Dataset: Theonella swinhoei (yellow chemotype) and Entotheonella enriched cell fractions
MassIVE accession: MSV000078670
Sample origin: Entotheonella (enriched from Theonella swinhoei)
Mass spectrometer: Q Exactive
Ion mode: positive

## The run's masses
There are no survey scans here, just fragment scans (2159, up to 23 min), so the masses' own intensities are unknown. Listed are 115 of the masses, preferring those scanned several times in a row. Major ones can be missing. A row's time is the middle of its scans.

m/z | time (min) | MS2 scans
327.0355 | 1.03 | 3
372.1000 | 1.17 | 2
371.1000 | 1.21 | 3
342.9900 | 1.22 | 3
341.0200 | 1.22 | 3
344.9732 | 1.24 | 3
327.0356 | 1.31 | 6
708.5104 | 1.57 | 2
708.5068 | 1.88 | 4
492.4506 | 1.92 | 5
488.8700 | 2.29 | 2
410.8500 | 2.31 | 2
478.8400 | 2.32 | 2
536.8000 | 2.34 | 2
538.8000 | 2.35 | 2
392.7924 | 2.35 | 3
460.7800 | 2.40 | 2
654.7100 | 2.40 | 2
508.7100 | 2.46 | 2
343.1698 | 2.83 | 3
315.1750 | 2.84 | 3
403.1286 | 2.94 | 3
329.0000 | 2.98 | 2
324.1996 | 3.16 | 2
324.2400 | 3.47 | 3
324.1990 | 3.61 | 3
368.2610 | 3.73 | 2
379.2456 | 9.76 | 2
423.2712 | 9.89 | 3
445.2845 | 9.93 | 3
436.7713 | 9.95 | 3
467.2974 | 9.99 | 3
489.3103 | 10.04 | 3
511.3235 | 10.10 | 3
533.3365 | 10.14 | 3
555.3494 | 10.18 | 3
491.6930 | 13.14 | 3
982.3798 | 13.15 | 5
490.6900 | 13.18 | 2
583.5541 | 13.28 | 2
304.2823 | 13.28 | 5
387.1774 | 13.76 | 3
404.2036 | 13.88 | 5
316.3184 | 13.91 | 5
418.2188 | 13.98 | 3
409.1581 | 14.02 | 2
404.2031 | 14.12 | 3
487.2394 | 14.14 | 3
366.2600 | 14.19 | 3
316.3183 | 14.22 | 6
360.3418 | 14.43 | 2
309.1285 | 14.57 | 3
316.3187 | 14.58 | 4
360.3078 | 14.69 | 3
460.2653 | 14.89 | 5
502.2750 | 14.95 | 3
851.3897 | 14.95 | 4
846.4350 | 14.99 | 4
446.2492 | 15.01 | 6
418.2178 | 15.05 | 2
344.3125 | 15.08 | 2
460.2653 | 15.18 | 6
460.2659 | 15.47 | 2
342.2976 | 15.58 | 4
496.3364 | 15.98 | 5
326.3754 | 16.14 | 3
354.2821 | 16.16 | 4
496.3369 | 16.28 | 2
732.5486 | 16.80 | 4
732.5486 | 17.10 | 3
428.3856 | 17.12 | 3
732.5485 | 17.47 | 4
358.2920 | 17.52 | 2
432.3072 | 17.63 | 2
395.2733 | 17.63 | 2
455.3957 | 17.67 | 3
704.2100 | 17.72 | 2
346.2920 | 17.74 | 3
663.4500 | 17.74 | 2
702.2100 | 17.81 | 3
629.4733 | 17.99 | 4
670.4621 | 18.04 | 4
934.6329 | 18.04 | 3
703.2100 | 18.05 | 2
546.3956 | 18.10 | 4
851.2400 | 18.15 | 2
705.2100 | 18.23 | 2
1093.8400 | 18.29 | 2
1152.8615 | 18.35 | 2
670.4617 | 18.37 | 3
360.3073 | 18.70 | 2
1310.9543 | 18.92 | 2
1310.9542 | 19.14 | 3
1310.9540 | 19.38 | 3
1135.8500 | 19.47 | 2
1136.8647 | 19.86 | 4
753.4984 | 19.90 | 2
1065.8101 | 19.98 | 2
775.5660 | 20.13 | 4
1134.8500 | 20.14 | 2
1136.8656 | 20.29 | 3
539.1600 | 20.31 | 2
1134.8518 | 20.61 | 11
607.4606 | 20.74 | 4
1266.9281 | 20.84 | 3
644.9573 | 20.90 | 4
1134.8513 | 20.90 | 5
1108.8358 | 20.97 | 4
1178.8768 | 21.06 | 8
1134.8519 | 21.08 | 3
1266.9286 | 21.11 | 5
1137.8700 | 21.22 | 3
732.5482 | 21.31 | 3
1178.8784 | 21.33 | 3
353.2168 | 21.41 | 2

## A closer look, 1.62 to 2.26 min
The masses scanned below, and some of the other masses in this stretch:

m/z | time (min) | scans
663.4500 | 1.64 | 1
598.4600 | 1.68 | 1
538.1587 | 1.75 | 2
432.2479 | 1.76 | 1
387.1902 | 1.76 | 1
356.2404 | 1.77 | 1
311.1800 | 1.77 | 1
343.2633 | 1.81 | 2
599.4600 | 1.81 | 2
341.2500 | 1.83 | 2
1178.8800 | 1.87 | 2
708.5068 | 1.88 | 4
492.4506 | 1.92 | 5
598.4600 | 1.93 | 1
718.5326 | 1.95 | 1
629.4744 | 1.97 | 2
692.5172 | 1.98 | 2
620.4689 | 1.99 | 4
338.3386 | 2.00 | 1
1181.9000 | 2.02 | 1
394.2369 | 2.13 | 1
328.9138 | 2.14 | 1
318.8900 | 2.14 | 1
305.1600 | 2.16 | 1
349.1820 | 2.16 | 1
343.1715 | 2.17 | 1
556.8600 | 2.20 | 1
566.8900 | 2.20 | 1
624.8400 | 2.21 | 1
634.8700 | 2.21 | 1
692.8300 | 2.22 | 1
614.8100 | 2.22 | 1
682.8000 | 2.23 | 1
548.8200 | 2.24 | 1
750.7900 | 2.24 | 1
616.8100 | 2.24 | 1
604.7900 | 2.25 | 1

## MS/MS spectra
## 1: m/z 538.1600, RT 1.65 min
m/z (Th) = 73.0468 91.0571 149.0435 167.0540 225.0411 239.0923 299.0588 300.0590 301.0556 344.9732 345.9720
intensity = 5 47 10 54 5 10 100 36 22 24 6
Likely siloxane background ion.

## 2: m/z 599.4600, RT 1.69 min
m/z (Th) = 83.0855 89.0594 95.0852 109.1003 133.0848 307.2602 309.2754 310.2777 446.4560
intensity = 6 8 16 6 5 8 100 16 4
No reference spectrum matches. No confident formula. By mass alone: 109.1003 C8H13+, 95.0852 C7H11+, 89.0594 C4H9O2+, 83.0855 C6H11+.

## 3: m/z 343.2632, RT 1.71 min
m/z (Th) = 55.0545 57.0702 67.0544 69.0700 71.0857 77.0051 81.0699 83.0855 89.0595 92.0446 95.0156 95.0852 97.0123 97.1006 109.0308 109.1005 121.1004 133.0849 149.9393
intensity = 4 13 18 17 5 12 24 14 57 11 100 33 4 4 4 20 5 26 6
Tentative composition C20H39O2S+.
Chance of each structure for C20H38O2S [M+H]+: CCCCCC=CCC=CCCCCCCCCS(=O)CCO (in silico): 0.16; none of these: 0.84
Fragment ions: 121.1004 C9H13+; 109.1005 C8H13+; 109.0308 C3H9O2S+; 97.1006 C7H13+; 95.0852 C7H11+; 95.0156 C2H7O2S+; 83.0855 C6H11+; 81.0699 C6H9+; 77.0051 C2H5OS+; 71.0857 C5H11+; 69.0700 C5H9+; 67.0544 C5H7+; 57.0702 C4H9+; 55.0545 C4H7+

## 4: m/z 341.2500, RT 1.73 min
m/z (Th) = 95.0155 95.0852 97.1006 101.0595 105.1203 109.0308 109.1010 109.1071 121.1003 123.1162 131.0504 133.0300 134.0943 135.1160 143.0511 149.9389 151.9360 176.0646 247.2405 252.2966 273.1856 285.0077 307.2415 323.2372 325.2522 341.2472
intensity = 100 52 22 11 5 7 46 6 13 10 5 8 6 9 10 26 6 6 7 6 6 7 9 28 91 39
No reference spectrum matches. No confident formula. By mass alone: 135.1160 C10H15+, 123.1162 C9H15+, 121.1003 C9H13+, 109.1010 C8H13+, 101.0595 C5H9O2+, 97.1006 C7H13+, 95.0852 C7H11+.

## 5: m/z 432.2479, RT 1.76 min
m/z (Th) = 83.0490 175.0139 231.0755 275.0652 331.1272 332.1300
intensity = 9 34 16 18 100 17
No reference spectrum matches. Tentative formulas, best first: C21H39NO6P+ 0.34. By mass alone: 83.0490 C5H7O+.

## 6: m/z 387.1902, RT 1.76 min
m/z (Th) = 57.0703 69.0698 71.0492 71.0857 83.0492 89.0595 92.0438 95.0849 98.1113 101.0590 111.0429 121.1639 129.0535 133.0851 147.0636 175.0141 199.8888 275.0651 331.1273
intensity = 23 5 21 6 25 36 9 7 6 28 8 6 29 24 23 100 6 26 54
Tentative composition C21H27N2O5+.
Fragment ions: 331.1273 C17H19N2O5+ (C4H8 lost); 275.0651 C13H11N2O5+ (C8H16 lost); 147.0636 C6H11O4+; 129.0535 C6H9O3+; 111.0429 C6H7O2+; 101.0590 C5H9O2+; 95.0849 C7H11+; 83.0492 C5H7O+; 71.0857 C5H11+; 71.0492 C4H7O+; 69.0698 C5H9+; 57.0703 C4H9+

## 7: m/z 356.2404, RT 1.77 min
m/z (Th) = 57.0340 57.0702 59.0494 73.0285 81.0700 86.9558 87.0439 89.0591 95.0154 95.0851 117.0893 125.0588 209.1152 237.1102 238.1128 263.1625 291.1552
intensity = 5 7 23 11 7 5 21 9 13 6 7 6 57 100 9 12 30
Ion formula C19H34NO5+; adduct and structure open. Some main peaks are unassigned, so the spectrum may be mixed.

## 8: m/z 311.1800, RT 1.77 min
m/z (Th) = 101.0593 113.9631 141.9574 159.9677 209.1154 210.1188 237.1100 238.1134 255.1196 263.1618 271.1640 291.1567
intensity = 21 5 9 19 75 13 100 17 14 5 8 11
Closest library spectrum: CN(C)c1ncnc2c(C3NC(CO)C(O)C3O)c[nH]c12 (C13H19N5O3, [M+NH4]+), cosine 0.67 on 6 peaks; too weak to name it. No confident formula. By mass alone: 101.0593 C5H9O2+.

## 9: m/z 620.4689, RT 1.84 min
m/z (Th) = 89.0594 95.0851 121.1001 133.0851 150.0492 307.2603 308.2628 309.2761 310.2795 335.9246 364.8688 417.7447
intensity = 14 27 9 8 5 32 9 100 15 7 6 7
Likely formula C33H62O9 ([M+NH4]+, ion C33H66NO9+).
Chance of each structure for C33H62O9 [M+NH4]+: CCCCCCCCC=CCCCCCCCC(=O)OCCOCC(OCCO)C1CCC(OCCO)C1OCCO: 0.11; none of these: 0.89
Fragment ions: 309.2761 C20H37O2+; 307.2603 C20H35O2+; 121.1001 C9H13+; 95.0851 C7H11+

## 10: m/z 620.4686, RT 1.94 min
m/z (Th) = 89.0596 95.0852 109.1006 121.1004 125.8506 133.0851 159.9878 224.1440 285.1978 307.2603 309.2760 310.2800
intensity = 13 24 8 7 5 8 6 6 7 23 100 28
Likely formula C33H62O9 ([M+NH4]+, ion C33H66NO9+).
Chance of each structure for C33H62O9 [M+NH4]+: CCCCCCCCC=CCCCCCCCC(=O)OCCOCC(OCCO)C1CCC(OCCO)C1OCCO: 0.11; none of these: 0.89
Fragment ions: 309.2760 C20H37O2+; 307.2603 C20H35O2+; 121.1004 C9H13+; 109.1006 C8H13+; 95.0852 C7H11+

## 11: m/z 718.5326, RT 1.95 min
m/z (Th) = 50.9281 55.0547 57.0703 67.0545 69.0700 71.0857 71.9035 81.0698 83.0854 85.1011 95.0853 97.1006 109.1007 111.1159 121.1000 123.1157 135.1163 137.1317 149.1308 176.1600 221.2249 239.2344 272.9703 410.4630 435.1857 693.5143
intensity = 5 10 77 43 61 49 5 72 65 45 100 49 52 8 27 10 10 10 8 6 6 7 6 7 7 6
Ion formula C39H77NO8P+; adduct and structure open.
Fragment ions: 239.2344 C16H31O+; 221.2249 C16H29+; 149.1308 C11H17+; 137.1317 C10H17+; 135.1163 C10H15+; 123.1157 C9H15+; 121.1000 C9H13+; 111.1159 C8H15+; 109.1007 C8H13+; 97.1006 C7H13+; 95.0853 C7H11+; 85.1011 C6H13+; 83.0854 C6H11+; 81.0698 C6H9+; 71.0857 C5H11+; 69.0700 C5H9+; 67.0545 C5H7+; 57.0703 C4H9+; 55.0547 C4H7+

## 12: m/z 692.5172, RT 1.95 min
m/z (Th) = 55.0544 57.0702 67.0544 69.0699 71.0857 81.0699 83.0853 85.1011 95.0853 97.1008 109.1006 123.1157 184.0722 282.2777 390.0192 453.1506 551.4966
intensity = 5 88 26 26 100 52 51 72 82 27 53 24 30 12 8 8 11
Ion formula C37H75NO8P+; adduct and structure open. Likely class: Glycerophospholipids.
Fragment ions: 282.2777 C18H36NO+; 184.0722 C5H15NO4P+; 123.1157 C9H15+; 109.1006 C8H13+; 97.1008 C7H13+; 95.0853 C7H11+; 85.1011 C6H13+; 83.0853 C6H11+; 81.0699 C6H9+; 71.0857 C5H11+; 69.0699 C5H9+; 67.0544 C5H7+; 57.0702 C4H9+; 55.0544 C4H7+

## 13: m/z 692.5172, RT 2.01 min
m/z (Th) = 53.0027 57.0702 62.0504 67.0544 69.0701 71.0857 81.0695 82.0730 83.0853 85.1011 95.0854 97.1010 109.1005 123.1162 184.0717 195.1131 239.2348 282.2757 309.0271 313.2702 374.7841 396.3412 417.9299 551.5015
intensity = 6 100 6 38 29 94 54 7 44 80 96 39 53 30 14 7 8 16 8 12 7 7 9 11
Ion formula C37H75NO8P+; adduct and structure open. Likely class: Glycerophospholipids.
Fragment ions: 551.5015 C35H67O4+ (C2H8NO4P lost); 239.2348 C16H31O+; 195.1131 C8H20O3P+; 184.0717 C5H15NO4P+; 123.1162 C9H15+; 109.1005 C8H13+; 97.1010 C7H13+; 95.0854 C7H11+; 85.1011 C6H13+; 83.0853 C6H11+; 81.0695 C6H9+; 71.0857 C5H11+; 69.0701 C5H9+; 67.0544 C5H7+; 57.0702 C4H9+; 53.0027 C3HO+

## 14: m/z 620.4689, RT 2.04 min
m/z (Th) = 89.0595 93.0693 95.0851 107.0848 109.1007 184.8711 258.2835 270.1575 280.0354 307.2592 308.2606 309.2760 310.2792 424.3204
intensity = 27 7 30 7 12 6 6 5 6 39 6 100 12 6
Likely formula C33H62O9 ([M+NH4]+, ion C33H66NO9+).
Chance of each structure for C33H62O9 [M+NH4]+: CCCCCCCCC=CCCCCCCCC(=O)OCCOCC(OCCO)C1CCC(OCCO)C1OCCO: 0.11; none of these: 0.89
Fragment ions: 309.2760 C20H37O2+; 109.1007 C8H13+; 107.0848 C8H11+; 95.0851 C7H11+; 93.0693 C7H9+

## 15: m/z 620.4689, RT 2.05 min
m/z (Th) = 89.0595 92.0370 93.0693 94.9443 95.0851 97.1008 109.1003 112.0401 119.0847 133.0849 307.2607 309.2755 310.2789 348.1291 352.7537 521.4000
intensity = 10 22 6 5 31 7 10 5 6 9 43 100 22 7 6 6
Likely formula C33H62O9 ([M+NH4]+, ion C33H66NO9+).
Chance of each structure for C33H62O9 [M+NH4]+: CCCCCCCCC=CCCCCCCCC(=O)OCCOCC(OCCO)C1CCC(OCCO)C1OCCO: 0.11; none of these: 0.89
Fragment ions: 521.4000 C28H57O8+ (C5H9NO lost); 309.2755 C20H37O2+; 307.2607 C20H35O2+; 119.0847 C9H11+; 109.1003 C8H13+; 97.1008 C7H13+; 95.0851 C7H11+; 93.0693 C7H9+

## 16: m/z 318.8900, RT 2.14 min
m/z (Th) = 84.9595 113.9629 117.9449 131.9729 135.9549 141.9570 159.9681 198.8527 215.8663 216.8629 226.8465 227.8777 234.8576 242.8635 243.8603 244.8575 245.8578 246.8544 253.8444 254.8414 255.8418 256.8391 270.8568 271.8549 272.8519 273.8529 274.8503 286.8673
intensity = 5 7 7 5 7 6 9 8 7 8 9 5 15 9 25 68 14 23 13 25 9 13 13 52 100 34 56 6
Tentative composition C5H5BrN4NaO2S2+.

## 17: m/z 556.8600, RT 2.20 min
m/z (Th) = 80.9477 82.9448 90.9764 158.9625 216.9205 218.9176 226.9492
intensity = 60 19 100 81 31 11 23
Likely inorganic or metal-containing ion.

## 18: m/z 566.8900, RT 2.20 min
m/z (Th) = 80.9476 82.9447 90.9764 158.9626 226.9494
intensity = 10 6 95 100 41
Likely salt cluster ion.

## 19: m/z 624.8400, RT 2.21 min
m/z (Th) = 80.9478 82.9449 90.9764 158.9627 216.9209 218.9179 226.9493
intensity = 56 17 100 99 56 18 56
Likely inorganic or metal-containing ion.

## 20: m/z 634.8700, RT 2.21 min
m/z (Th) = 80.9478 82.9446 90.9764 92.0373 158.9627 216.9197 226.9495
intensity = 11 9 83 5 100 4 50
Likely inorganic or metal-containing ion.

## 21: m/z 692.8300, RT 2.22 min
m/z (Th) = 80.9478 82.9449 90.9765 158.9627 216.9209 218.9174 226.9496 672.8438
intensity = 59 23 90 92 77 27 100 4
Likely inorganic or metal-containing ion.

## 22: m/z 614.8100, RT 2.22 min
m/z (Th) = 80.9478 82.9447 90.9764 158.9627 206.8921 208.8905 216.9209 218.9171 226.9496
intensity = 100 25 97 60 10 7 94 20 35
Likely inorganic or metal-containing ion.

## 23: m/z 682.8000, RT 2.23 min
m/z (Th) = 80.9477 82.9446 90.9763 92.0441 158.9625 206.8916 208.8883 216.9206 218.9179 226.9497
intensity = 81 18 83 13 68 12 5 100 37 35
Likely inorganic or metal-containing ion.

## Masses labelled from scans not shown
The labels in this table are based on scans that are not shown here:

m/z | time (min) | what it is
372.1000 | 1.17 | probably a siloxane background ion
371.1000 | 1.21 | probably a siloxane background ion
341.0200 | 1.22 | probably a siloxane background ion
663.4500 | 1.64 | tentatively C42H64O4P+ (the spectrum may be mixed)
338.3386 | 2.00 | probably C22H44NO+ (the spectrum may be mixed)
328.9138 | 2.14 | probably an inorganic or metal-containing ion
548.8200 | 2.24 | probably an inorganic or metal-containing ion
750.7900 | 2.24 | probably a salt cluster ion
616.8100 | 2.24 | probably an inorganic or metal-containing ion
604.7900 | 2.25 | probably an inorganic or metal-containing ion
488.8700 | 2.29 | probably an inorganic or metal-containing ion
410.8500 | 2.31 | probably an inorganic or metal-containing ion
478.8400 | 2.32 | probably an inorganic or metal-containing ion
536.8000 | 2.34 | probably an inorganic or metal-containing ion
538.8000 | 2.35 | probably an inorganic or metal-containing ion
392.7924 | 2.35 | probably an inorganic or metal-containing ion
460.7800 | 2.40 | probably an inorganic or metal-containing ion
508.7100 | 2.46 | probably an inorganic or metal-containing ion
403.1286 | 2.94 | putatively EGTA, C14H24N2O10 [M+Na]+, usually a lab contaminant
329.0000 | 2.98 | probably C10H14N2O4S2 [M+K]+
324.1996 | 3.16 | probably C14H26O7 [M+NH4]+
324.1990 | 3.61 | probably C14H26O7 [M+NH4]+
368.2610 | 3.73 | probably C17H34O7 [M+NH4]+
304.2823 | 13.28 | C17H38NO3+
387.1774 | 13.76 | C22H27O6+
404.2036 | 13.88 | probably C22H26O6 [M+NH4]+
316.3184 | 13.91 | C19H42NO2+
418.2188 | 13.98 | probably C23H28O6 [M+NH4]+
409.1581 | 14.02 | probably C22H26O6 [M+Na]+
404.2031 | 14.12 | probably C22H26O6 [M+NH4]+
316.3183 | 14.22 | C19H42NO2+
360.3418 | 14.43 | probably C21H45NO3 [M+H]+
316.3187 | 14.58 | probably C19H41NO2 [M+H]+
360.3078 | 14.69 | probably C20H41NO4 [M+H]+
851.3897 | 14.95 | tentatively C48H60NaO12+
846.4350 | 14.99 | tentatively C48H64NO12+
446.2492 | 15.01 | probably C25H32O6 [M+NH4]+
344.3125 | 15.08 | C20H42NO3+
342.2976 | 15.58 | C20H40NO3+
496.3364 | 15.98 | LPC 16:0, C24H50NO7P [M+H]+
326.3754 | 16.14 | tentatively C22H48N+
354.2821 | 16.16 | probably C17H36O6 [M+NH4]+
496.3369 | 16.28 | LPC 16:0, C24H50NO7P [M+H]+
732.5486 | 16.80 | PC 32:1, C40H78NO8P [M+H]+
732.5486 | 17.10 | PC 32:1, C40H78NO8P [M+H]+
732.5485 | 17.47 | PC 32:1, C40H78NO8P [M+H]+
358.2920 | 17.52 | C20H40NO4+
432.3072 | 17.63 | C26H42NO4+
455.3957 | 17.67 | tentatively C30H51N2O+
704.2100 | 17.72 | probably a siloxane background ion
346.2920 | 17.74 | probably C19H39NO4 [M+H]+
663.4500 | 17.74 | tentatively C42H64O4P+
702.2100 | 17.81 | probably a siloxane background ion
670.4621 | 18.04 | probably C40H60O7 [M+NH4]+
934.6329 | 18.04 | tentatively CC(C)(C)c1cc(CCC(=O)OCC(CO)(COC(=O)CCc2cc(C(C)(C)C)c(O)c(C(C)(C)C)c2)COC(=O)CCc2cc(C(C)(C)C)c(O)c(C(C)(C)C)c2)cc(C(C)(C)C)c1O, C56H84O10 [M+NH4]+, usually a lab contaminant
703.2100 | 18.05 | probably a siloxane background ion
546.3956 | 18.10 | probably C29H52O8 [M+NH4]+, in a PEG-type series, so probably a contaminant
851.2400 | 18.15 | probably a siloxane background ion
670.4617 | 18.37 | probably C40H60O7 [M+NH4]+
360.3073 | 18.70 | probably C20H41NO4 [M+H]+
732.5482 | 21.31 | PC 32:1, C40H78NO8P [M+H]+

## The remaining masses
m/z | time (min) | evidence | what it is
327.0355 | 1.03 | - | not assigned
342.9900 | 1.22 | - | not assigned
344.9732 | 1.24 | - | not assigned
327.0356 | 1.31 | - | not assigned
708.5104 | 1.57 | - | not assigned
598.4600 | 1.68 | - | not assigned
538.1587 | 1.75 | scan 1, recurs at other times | probably a siloxane background ion (perhaps background, or a peak's tail)
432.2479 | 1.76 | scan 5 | not assigned
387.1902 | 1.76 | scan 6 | tentatively C21H27N2O5+
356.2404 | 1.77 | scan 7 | probably C19H34NO5+ (the spectrum may be mixed)
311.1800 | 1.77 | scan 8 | not assigned
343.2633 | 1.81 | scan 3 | tentatively C20H39O2S+
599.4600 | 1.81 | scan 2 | not assigned
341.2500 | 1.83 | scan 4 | not assigned
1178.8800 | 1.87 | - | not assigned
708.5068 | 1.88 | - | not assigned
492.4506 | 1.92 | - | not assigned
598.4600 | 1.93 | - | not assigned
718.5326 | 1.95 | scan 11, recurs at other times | C39H77NO8P+ (perhaps background, or a peak's tail)
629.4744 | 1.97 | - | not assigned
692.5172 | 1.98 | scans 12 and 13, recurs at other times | C37H75NO8P+ (perhaps background, or a peak's tail)
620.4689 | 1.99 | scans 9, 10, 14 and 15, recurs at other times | probably C33H62O9 [M+NH4]+ (perhaps background, or a peak's tail)
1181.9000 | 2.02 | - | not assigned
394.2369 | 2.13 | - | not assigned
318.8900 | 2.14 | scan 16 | tentatively C5H5BrN4NaO2S2+
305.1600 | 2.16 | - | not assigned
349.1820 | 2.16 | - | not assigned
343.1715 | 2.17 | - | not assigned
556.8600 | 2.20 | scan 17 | probably an inorganic or metal-containing ion
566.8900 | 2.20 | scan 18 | probably a salt cluster ion
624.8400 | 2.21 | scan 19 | probably an inorganic or metal-containing ion
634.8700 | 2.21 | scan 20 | probably an inorganic or metal-containing ion
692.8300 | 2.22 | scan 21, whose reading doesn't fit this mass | not assigned
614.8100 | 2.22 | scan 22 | probably an inorganic or metal-containing ion
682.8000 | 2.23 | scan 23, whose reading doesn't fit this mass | not assigned
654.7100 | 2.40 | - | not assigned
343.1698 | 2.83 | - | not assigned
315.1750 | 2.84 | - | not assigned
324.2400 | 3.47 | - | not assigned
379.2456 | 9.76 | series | probably an ethoxylated polymer, one of a series 44.026 Da apart in neutral mass
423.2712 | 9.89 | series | probably an ethoxylated polymer, one of a series 44.026 Da apart in neutral mass
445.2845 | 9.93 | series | probably an ethoxylated polymer, one of a series 44.026 Da apart in neutral mass
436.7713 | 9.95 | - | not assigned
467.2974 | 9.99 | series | probably an ethoxylated polymer, one of a series 44.026 Da apart in neutral mass
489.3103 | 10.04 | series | probably an ethoxylated polymer, one of a series 44.026 Da apart in neutral mass
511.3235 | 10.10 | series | probably an ethoxylated polymer, one of a series 44.026 Da apart in neutral mass
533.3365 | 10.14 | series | probably an ethoxylated polymer, one of a series 44.026 Da apart in neutral mass
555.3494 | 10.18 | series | probably an ethoxylated polymer, one of a series 44.026 Da apart in neutral mass
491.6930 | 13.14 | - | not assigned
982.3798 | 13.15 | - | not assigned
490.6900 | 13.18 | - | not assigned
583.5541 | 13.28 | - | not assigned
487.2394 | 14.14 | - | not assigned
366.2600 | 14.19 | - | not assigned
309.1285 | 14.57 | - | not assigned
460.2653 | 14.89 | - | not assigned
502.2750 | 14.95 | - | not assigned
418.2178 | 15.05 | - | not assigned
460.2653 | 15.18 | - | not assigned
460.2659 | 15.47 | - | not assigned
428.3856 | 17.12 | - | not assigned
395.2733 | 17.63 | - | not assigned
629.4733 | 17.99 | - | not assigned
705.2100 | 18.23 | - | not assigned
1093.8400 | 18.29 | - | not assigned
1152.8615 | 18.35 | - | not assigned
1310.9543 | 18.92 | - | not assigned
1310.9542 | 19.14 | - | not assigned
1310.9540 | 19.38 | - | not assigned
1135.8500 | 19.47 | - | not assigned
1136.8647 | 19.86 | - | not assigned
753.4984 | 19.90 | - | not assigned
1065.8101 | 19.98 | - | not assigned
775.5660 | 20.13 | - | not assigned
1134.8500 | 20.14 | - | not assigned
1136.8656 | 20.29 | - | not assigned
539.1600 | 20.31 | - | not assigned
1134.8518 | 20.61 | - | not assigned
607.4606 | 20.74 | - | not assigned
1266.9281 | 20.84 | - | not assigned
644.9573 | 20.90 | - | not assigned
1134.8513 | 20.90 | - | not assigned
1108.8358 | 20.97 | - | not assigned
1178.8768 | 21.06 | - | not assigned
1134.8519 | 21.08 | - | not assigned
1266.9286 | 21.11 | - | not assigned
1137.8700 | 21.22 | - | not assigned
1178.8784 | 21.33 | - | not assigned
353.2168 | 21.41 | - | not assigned